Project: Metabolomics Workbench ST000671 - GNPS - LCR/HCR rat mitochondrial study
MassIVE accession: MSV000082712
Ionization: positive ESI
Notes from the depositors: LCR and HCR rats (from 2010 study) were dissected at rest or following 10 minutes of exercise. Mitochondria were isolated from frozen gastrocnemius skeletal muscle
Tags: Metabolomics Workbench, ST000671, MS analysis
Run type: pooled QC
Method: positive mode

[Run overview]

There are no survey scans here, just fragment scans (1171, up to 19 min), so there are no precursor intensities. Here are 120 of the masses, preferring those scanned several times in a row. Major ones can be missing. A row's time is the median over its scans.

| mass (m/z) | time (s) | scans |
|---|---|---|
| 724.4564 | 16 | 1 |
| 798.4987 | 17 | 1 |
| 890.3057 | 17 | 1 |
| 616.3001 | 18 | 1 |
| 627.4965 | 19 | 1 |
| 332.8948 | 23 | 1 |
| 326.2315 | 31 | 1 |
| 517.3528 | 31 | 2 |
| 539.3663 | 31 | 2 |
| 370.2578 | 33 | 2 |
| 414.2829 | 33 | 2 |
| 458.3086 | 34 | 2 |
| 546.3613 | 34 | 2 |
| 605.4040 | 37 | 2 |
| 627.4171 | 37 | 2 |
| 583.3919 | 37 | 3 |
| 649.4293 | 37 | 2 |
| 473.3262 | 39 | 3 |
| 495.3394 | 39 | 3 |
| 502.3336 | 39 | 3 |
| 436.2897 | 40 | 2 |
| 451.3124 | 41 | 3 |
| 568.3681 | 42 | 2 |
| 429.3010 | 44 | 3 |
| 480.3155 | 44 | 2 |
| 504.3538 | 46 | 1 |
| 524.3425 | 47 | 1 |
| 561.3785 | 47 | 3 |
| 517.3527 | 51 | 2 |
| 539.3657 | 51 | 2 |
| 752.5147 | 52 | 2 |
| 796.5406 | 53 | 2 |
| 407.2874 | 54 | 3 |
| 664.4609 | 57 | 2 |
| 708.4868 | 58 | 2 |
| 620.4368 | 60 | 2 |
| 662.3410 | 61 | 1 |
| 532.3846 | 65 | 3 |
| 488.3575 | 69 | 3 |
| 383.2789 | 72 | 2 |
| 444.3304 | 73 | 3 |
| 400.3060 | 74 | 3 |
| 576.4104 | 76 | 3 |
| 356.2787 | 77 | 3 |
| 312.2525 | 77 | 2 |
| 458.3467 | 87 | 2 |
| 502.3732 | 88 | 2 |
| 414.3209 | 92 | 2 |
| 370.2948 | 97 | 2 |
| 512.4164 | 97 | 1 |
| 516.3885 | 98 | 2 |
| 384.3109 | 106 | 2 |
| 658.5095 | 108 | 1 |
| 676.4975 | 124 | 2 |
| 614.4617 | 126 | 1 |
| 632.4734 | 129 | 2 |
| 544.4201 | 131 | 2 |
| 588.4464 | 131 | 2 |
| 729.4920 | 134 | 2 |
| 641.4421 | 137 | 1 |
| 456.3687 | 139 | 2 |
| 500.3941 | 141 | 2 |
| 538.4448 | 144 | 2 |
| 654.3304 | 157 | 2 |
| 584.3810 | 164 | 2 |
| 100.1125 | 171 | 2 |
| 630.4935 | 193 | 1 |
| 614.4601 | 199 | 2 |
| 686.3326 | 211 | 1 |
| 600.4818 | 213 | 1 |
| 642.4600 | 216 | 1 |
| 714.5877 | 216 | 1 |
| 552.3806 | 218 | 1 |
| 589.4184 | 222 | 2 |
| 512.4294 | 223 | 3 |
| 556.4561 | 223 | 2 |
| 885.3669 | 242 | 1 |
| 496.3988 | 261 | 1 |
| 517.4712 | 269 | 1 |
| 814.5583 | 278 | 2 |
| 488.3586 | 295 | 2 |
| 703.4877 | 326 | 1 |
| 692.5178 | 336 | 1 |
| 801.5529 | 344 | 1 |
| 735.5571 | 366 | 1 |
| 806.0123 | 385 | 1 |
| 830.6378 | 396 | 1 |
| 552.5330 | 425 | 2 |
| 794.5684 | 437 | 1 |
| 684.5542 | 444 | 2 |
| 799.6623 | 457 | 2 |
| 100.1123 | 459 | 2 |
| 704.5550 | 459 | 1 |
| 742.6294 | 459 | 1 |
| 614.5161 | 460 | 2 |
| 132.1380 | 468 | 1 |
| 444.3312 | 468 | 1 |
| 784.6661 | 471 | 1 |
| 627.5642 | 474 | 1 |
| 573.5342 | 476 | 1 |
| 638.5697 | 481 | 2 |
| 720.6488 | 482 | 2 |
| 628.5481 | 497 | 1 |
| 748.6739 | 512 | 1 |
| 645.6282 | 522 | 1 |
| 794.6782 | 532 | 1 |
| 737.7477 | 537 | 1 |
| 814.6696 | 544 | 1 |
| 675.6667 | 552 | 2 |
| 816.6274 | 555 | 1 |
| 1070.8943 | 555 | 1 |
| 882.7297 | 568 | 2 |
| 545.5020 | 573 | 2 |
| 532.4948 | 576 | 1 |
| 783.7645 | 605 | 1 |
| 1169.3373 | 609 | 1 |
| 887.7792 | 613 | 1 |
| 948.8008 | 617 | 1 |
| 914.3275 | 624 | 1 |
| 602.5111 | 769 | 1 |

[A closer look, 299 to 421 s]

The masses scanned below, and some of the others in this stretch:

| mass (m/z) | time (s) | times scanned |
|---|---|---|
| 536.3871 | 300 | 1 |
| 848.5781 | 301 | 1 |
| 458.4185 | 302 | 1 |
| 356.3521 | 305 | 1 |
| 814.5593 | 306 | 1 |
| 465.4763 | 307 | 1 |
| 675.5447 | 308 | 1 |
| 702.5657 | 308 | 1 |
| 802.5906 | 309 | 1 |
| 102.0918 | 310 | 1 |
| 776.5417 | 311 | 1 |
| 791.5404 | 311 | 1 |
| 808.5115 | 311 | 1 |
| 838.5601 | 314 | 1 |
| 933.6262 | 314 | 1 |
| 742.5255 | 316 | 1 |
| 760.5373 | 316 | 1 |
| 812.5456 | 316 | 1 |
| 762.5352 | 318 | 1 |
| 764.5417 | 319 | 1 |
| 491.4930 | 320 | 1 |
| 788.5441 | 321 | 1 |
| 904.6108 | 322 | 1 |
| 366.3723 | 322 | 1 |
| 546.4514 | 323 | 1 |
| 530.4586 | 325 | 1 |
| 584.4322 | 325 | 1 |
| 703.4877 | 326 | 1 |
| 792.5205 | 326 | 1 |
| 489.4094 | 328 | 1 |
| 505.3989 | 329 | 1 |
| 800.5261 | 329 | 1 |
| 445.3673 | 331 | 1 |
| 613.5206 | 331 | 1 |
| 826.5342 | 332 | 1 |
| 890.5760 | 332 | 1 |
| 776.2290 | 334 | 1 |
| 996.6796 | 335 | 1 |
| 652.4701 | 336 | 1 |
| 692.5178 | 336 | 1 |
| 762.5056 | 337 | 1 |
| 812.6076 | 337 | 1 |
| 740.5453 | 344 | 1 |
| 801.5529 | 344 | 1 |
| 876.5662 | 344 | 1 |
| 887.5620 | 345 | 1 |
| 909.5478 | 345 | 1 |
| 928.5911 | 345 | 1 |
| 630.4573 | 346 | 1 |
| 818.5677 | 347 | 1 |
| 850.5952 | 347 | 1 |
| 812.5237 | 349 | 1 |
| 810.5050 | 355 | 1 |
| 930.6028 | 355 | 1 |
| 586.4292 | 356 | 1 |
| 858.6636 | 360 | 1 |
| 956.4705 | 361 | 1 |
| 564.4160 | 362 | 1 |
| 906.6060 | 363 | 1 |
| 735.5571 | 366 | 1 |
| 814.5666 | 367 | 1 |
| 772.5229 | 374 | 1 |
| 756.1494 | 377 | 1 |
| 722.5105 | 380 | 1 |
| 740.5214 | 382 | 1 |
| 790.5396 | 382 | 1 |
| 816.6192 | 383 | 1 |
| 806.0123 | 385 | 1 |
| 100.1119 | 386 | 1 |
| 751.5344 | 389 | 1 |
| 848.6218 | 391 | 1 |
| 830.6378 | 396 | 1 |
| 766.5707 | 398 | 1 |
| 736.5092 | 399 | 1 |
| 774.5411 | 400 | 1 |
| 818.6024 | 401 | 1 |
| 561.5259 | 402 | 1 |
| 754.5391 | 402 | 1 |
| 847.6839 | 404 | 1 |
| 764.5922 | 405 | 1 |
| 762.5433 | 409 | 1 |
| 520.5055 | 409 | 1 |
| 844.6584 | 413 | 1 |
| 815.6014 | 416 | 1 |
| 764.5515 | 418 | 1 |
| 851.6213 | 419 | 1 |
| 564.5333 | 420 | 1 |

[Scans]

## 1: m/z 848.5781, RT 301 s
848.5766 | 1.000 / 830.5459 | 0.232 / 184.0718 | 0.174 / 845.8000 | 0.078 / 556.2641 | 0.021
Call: A weak lead: PC 38:4;O, C46H84NO9P, [M+Na]+. This ion alone may not settle the call. (p = 0.64)

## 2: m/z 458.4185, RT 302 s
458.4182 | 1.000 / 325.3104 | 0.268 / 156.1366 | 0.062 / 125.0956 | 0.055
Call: Tentative composition C27H56NO4+. This scan alone may not settle the call. (p = 0.78).
Peak assignments:
- 458.4182: precursor
- 325.3104: C21H41O2+
- 125.0956: C8H13O+

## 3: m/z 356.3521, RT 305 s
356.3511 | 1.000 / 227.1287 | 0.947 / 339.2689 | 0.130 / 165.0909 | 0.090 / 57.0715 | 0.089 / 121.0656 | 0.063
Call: Ion formula C22H46NO2+; adduct and structure open. This scan alone may not settle the call.

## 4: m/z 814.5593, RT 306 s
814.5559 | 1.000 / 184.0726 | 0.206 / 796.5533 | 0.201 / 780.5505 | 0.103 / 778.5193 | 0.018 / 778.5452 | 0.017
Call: Tentative composition C44H81NO10P+. (p = 0.83).
Peak assignments:
- 814.5559: precursor
- 796.5533: C44H79NO9P+ loss of H2O
- 184.0726: C5H15NO4P+

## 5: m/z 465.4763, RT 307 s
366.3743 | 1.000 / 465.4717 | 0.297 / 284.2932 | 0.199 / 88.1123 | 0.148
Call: Tentative composition C30H61N2O+. (p = 0.89).
Peak assignments:
- 366.3743: C24H48NO+ loss of C6H13N
- 284.2932: C18H38NO+
- 88.1123: C5H14N+

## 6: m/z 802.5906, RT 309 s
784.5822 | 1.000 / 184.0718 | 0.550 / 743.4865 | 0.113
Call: A weak lead: PC 36:2;O, C44H84NO9P, [M+H]+. This scan alone may not settle the call. (p = 0.71).
Peak assignments:
- 784.5822: C44H83NO8P+ loss of H2O

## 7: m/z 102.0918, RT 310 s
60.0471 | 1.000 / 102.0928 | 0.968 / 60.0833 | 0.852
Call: Tentative composition C5H12NO+.

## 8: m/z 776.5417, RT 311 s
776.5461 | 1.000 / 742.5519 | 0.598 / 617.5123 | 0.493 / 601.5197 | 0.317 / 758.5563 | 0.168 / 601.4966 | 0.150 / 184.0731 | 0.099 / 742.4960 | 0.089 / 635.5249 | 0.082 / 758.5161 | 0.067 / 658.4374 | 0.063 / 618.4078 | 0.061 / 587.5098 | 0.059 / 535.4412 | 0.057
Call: Tentative composition C41H79NO10P+. (p = 0.63).
Peak assignments:
- 776.5461: precursor
- 658.4374: C39H63O6P+•
- 635.5249: C39H71O6+
- 617.5123: C39H69O5+
- 601.5197: C39H69O4+
- 601.4966: C35H70O5P+
- 184.0731: C5H15NO4P+

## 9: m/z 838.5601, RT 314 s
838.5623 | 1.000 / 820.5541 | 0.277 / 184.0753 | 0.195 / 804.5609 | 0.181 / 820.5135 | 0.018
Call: A weak lead: PC 38:6;O2, C46H80NO10P, [M+H]+. (p = 0.62).
Peak assignments:
- 838.5623: precursor
- 820.5541: C46H79NO9P+ loss of H2O
- 184.0753: C12H10NO+

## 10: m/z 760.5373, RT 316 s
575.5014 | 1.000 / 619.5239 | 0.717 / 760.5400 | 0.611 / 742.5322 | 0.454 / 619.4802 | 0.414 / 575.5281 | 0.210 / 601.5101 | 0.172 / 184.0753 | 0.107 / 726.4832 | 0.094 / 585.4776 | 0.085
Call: Mass differences fit H2O to 742.5322, C2H8NO4P to 619.5239. No confident formula. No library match.

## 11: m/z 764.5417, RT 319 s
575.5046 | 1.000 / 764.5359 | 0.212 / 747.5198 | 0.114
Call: Level 3: PG 34:2 | C40H75O10P | [M+NH4]+.
Peak assignments:
- 764.5359: precursor
- 747.5198: C40H76O10P+ loss of NH3
- 575.5046: C37H67O4+

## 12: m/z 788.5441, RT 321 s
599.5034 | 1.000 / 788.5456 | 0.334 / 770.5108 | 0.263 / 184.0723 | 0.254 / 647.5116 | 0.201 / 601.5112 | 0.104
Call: Tentative composition C42H79NO10P+. (p = 0.82).
Peak assignments:
- 788.5456: precursor
- 770.5108: C42H75O10P+•
- 599.5034: C39H67O4+
- 184.0723: C5H15NO4P+

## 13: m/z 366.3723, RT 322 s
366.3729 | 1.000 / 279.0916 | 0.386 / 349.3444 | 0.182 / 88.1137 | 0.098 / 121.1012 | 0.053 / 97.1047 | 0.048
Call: Tentative composition C24H48NO+.

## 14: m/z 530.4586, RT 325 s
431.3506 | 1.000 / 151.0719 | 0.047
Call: Tentative composition C34H60NO3+. This scan alone may not settle the call. (p = 0.83).
Peak assignments:
- 431.3506: C28H47O3+ loss of C6H13N

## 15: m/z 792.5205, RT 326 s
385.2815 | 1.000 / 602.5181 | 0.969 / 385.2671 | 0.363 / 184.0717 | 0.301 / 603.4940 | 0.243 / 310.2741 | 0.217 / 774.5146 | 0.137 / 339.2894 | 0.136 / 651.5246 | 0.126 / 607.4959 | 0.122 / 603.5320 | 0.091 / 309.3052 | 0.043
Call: A weak lead: PS O-38:7, C44H74NO9P, [M+H]+. This scan alone may not settle the call. (p = 0.54).
Peak assignments:
- 607.4959: C37H67O6+
- 603.5320: C39H71O4+
- 339.2894: C21H39O3+
- 310.2741: C19H36NO2+

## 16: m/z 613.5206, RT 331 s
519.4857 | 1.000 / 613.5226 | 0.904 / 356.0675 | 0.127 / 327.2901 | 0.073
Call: Tentative composition C40H69O4+. This scan alone may not settle the call.

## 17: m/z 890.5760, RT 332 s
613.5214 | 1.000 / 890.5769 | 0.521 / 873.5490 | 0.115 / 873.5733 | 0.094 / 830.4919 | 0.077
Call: Fragments are those of a phosphatidylinositol. Mass fits PI 37:4, C46H81O13P, as [M+NH4]+. Sum composition; the individual chains are not resolved.
Peak assignments:
- 890.5769: precursor
- 873.5490: C46H82O13P+ loss of NH3
- 613.5214: C40H69O4+

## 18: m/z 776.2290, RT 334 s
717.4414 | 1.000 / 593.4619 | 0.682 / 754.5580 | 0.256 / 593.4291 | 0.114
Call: Likely siloxane background ion. This scan alone may not settle the call. (p = 0.93)

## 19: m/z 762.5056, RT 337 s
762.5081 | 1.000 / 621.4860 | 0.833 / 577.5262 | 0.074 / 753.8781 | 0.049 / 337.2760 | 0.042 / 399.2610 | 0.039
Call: [M+H]+ of PE 38:7, C43H72NO8P (rule-based lipid annotation).

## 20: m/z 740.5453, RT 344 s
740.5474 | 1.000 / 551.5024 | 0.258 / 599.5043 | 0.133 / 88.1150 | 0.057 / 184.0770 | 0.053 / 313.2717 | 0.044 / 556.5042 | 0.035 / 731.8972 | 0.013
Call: Precursor ion composition C38H79NO10P+; no structure assigned.
Peak assignments:
- 740.5474: precursor
- 551.5024: C35H67O4+
- 184.0770: C12H10NO+

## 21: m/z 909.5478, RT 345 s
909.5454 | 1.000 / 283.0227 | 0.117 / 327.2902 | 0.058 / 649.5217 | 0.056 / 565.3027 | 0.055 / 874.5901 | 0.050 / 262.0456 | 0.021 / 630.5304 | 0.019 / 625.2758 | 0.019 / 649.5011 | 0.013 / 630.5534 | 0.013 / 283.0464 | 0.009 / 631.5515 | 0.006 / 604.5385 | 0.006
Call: Likely the lipid PI 38:4 (C47H83O13P, [M+Na]+). This ion alone may not settle the call. (p = 0.87).
Peak assignments:
- 909.5454: precursor
- 625.2758: C29H47NaO11P+
- 327.2902: C20H39O3+
- 283.0464: C12H11O8+

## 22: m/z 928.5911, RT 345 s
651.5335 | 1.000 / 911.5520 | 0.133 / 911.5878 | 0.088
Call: PI 40:6, C49H83O13P, [M+NH4]+; phosphatidylinositol by its class-specific fragments.

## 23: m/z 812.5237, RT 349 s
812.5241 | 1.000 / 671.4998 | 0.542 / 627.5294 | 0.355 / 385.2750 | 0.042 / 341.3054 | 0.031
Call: [M+H]+ of PE 42:10, C47H74NO8P (rule-based lipid annotation).
Peak assignments:
- 812.5241: precursor
- 385.2750: C25H37O3+
- 341.3054: C21H41O3+

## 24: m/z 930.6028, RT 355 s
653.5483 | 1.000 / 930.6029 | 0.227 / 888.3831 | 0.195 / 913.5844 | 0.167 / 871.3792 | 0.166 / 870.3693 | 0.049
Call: [M+NH4]+ of PI 40:5, C49H85O13P (rule-based lipid annotation).
Peak assignments:
- 930.6029: precursor
- 913.5844: C49H86O13P+ loss of NH3

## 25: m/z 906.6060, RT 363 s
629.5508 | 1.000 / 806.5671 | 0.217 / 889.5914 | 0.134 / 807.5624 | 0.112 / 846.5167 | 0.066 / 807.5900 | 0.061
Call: Ion formula C47H89NO13P+; adduct and structure open. (p = 1.00). Likely class: Glycerophospholipids.
Peak assignments:
- 629.5508: C41H73O4+

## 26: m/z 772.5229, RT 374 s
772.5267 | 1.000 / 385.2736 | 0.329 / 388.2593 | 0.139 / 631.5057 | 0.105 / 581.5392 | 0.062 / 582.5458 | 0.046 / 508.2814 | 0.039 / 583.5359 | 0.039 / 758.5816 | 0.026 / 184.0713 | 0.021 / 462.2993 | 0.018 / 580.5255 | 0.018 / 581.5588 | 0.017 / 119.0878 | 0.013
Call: Ion formula C45H75NO7P+; adduct and structure open. (p = 0.99).
Peak assignments:
- 772.5267: precursor
- 508.2814: C27H43NO6P+
- 388.2593: C20H39NO4P+

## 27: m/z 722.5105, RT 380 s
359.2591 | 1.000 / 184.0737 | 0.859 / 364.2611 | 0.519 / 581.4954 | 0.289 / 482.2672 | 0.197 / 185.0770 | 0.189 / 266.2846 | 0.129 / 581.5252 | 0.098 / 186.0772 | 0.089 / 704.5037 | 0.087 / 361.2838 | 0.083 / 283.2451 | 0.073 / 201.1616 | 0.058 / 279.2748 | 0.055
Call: Ion formula C41H73NO7P+; adduct and structure open. (p = 1.00).
Peak assignments:
- 704.5037: C41H71NO6P+ loss of H2O
- 581.4954: C39H65O3+
- 482.2672: C25H41NO6P+
- 364.2611: C18H39NO4P+
- 359.2591: C23H35O3+
- 266.2846: C18H36N+
- 184.0737: C5H15NO4P+

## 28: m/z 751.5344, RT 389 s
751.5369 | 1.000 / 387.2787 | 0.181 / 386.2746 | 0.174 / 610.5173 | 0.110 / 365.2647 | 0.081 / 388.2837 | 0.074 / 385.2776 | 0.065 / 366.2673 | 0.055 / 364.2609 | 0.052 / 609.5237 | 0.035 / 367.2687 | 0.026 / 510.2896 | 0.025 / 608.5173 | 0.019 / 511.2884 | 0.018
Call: Mass differences fit C2H8NO4P to 610.5173. Candidate ion formulas, none certain: C44H71N4O6+ 0.09. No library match.

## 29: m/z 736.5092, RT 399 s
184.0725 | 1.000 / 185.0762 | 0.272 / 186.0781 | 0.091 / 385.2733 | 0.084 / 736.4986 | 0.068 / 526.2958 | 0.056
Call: A weak lead: PC 30:1;O2, C38H74NO10P, [M+H]+. (p = 0.86).
Peak assignments:
- 184.0725: C5H15NO4P+

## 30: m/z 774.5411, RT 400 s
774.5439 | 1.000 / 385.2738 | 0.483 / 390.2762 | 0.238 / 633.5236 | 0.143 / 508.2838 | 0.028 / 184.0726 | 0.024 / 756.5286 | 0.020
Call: Ion formula C45H77NO7P+; adduct and structure open. (p = 1.00).
Peak assignments:
- 774.5439: precursor
- 756.5286: C45H75NO6P+ loss of H2O
- 633.5236: C43H69O3+
- 508.2838: C27H43NO6P+
- 390.2762: C20H41NO4P+
- 184.0726: C5H15NO4P+

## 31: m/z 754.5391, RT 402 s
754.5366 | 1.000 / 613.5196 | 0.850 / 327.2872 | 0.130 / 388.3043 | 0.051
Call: Fragments are those of a phosphatidylethanolamine. Mass fits PE 37:4, C42H76NO8P, as [M+H]+.
Peak assignments:
- 754.5366: precursor
- 613.5196: C40H69O4+
- 388.3043: C21H42NO5+

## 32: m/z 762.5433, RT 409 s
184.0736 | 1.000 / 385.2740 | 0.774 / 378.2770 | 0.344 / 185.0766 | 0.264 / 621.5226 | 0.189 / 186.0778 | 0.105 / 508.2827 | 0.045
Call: Ion formula C44H77NO7P+; adduct and structure open. (p = 1.00).
Peak assignments:
- 508.2827: C27H43NO6P+
- 184.0736: C5H15NO4P+

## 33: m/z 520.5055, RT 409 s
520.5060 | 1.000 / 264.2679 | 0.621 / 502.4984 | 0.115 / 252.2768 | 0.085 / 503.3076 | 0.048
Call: ceramide; Cer 18:1;O2/16:0; C34H67NO3; [M+H-H2O]+. Double-bond positions are not determined.
Peak assignments:
- 520.5060: precursor
- 502.4984: C34H64NO+ loss of H2O
- 264.2679: C18H34N+

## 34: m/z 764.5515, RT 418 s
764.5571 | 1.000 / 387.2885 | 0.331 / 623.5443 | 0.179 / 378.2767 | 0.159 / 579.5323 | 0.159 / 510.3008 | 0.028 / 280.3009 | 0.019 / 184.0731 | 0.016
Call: Likely formula C44H78NO7P ([M+H]+, ion C44H79NO7P+). (p = 0.99).
Peak assignments:
- 764.5571: precursor
- 623.5443: C42H71O3+
- 579.5323: C37H71O4+
- 510.3008: C27H45NO6P+
- 387.2885: C25H39O3+
- 378.2767: C19H41NO4P+
- 280.3009: C19H38N+
- 184.0731: C5H15NO4P+

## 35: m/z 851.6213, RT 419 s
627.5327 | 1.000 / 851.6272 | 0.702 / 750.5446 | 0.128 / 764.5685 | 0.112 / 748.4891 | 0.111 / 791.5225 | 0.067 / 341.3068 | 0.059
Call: Tentative composition C48H88N2O8P+. This ion alone may not settle the call.

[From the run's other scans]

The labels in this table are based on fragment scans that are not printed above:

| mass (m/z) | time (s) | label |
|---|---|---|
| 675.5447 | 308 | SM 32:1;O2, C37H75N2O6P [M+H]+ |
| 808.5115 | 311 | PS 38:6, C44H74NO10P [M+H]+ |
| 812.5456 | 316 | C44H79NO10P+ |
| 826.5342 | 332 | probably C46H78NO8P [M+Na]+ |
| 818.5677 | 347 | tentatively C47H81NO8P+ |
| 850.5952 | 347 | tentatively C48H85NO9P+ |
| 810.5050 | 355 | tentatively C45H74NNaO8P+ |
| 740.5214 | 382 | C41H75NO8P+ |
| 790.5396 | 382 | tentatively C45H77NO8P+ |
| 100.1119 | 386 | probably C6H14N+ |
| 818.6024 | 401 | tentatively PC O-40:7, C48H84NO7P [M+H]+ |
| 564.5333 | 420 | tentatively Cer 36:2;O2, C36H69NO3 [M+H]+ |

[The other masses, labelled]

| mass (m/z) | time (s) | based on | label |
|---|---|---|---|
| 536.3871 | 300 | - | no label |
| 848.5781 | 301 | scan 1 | tentatively PC 38:4;O, C46H84NO9P [M+Na]+ |
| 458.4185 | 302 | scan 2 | tentatively C27H56NO4+ |
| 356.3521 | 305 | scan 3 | probably C22H46NO2+ |
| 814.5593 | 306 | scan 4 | tentatively C44H81NO10P+ |
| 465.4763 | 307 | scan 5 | tentatively C30H61N2O+ |
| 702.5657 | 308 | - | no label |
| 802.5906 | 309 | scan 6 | tentatively PC 36:2;O, C44H84NO9P [M+H]+ |
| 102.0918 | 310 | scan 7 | tentatively C5H12NO+ |
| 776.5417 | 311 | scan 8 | tentatively C41H79NO10P+ |
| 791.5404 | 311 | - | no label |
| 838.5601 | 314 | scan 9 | tentatively PC 38:6;O2, C46H80NO10P [M+H]+ |
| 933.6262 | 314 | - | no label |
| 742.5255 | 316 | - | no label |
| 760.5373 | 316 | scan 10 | no label |
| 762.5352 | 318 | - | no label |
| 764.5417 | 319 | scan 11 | PG 34:2 or its isomer BMP, C40H75O10P [M+NH4]+ |
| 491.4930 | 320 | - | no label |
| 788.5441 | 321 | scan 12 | tentatively C42H79NO10P+ |
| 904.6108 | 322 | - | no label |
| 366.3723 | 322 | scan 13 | tentatively C24H48NO+ |
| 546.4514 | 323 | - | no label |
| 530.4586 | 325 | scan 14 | tentatively C34H60NO3+ |
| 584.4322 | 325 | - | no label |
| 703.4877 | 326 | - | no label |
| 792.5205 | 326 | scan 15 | tentatively PS O-38:7, C44H74NO9P [M+H]+ |
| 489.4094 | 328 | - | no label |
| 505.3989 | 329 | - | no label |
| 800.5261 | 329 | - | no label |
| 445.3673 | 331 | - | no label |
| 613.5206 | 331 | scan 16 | tentatively C40H69O4+ |
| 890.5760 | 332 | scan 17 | PI 37:4, C46H81O13P [M+NH4]+ |
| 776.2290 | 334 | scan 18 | probably a siloxane background ion |
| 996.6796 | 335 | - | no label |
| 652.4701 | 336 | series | probably a PEG-type polymer or detergent, one of a series 44.026 Da apart in neutral mass |
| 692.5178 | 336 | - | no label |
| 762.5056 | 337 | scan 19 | PE 38:7, C43H72NO8P [M+H]+ |
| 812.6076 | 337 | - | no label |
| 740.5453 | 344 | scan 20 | C38H79NO10P+ |
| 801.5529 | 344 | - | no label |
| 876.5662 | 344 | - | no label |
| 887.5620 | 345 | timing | probably [M+H]+ of the molecule that gives 909.5478 (likely PI 38:4) |
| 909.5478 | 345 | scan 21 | likely PI 38:4, C47H83O13P [M+Na]+ |
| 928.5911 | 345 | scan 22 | PI 40:6, C49H83O13P [M+NH4]+ |
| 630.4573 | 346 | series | probably a PEG-type polymer or detergent, one of a series 44.026 Da apart in neutral mass |
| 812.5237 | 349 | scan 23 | PE 42:10, C47H74NO8P [M+H]+ |
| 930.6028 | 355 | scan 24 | PI 40:5, C49H85O13P [M+NH4]+ |
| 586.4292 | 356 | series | probably a PEG-type polymer or detergent, one of a series 44.026 Da apart in neutral mass |
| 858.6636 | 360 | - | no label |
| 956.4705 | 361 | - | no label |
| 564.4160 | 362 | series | probably a PEG-type polymer or detergent, one of a series 44.026 Da apart in neutral mass |
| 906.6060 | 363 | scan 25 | C47H89NO13P+ |
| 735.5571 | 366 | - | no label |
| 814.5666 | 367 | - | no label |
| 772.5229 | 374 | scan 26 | C45H75NO7P+ |
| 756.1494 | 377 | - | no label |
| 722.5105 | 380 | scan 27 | C41H73NO7P+ |
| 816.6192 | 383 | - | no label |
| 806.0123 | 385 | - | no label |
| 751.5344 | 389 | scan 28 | no label |
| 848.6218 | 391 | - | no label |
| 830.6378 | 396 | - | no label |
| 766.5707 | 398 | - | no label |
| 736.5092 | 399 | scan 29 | tentatively PC 30:1;O2, C38H74NO10P [M+H]+ |
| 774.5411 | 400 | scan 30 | C45H77NO7P+ |
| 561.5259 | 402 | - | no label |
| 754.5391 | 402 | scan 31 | PE 37:4, C42H76NO8P [M+H]+ |
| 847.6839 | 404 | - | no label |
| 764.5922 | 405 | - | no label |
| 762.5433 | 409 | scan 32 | C44H77NO7P+ |
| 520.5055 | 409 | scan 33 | Cer 18:1;O2/16:0, C34H67NO3 [M+H-H2O]+ |
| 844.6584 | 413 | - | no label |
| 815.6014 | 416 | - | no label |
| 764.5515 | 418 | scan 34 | probably C44H78NO7P [M+H]+ |
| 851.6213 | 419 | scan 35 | tentatively C48H88N2O8P+ |

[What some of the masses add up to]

- At 345 s, 2 masses probably come from one molecule, likely PI 38:4 (C47H83O13P): 909.5478 [M+Na]+ and 887.5620 [M+H]+.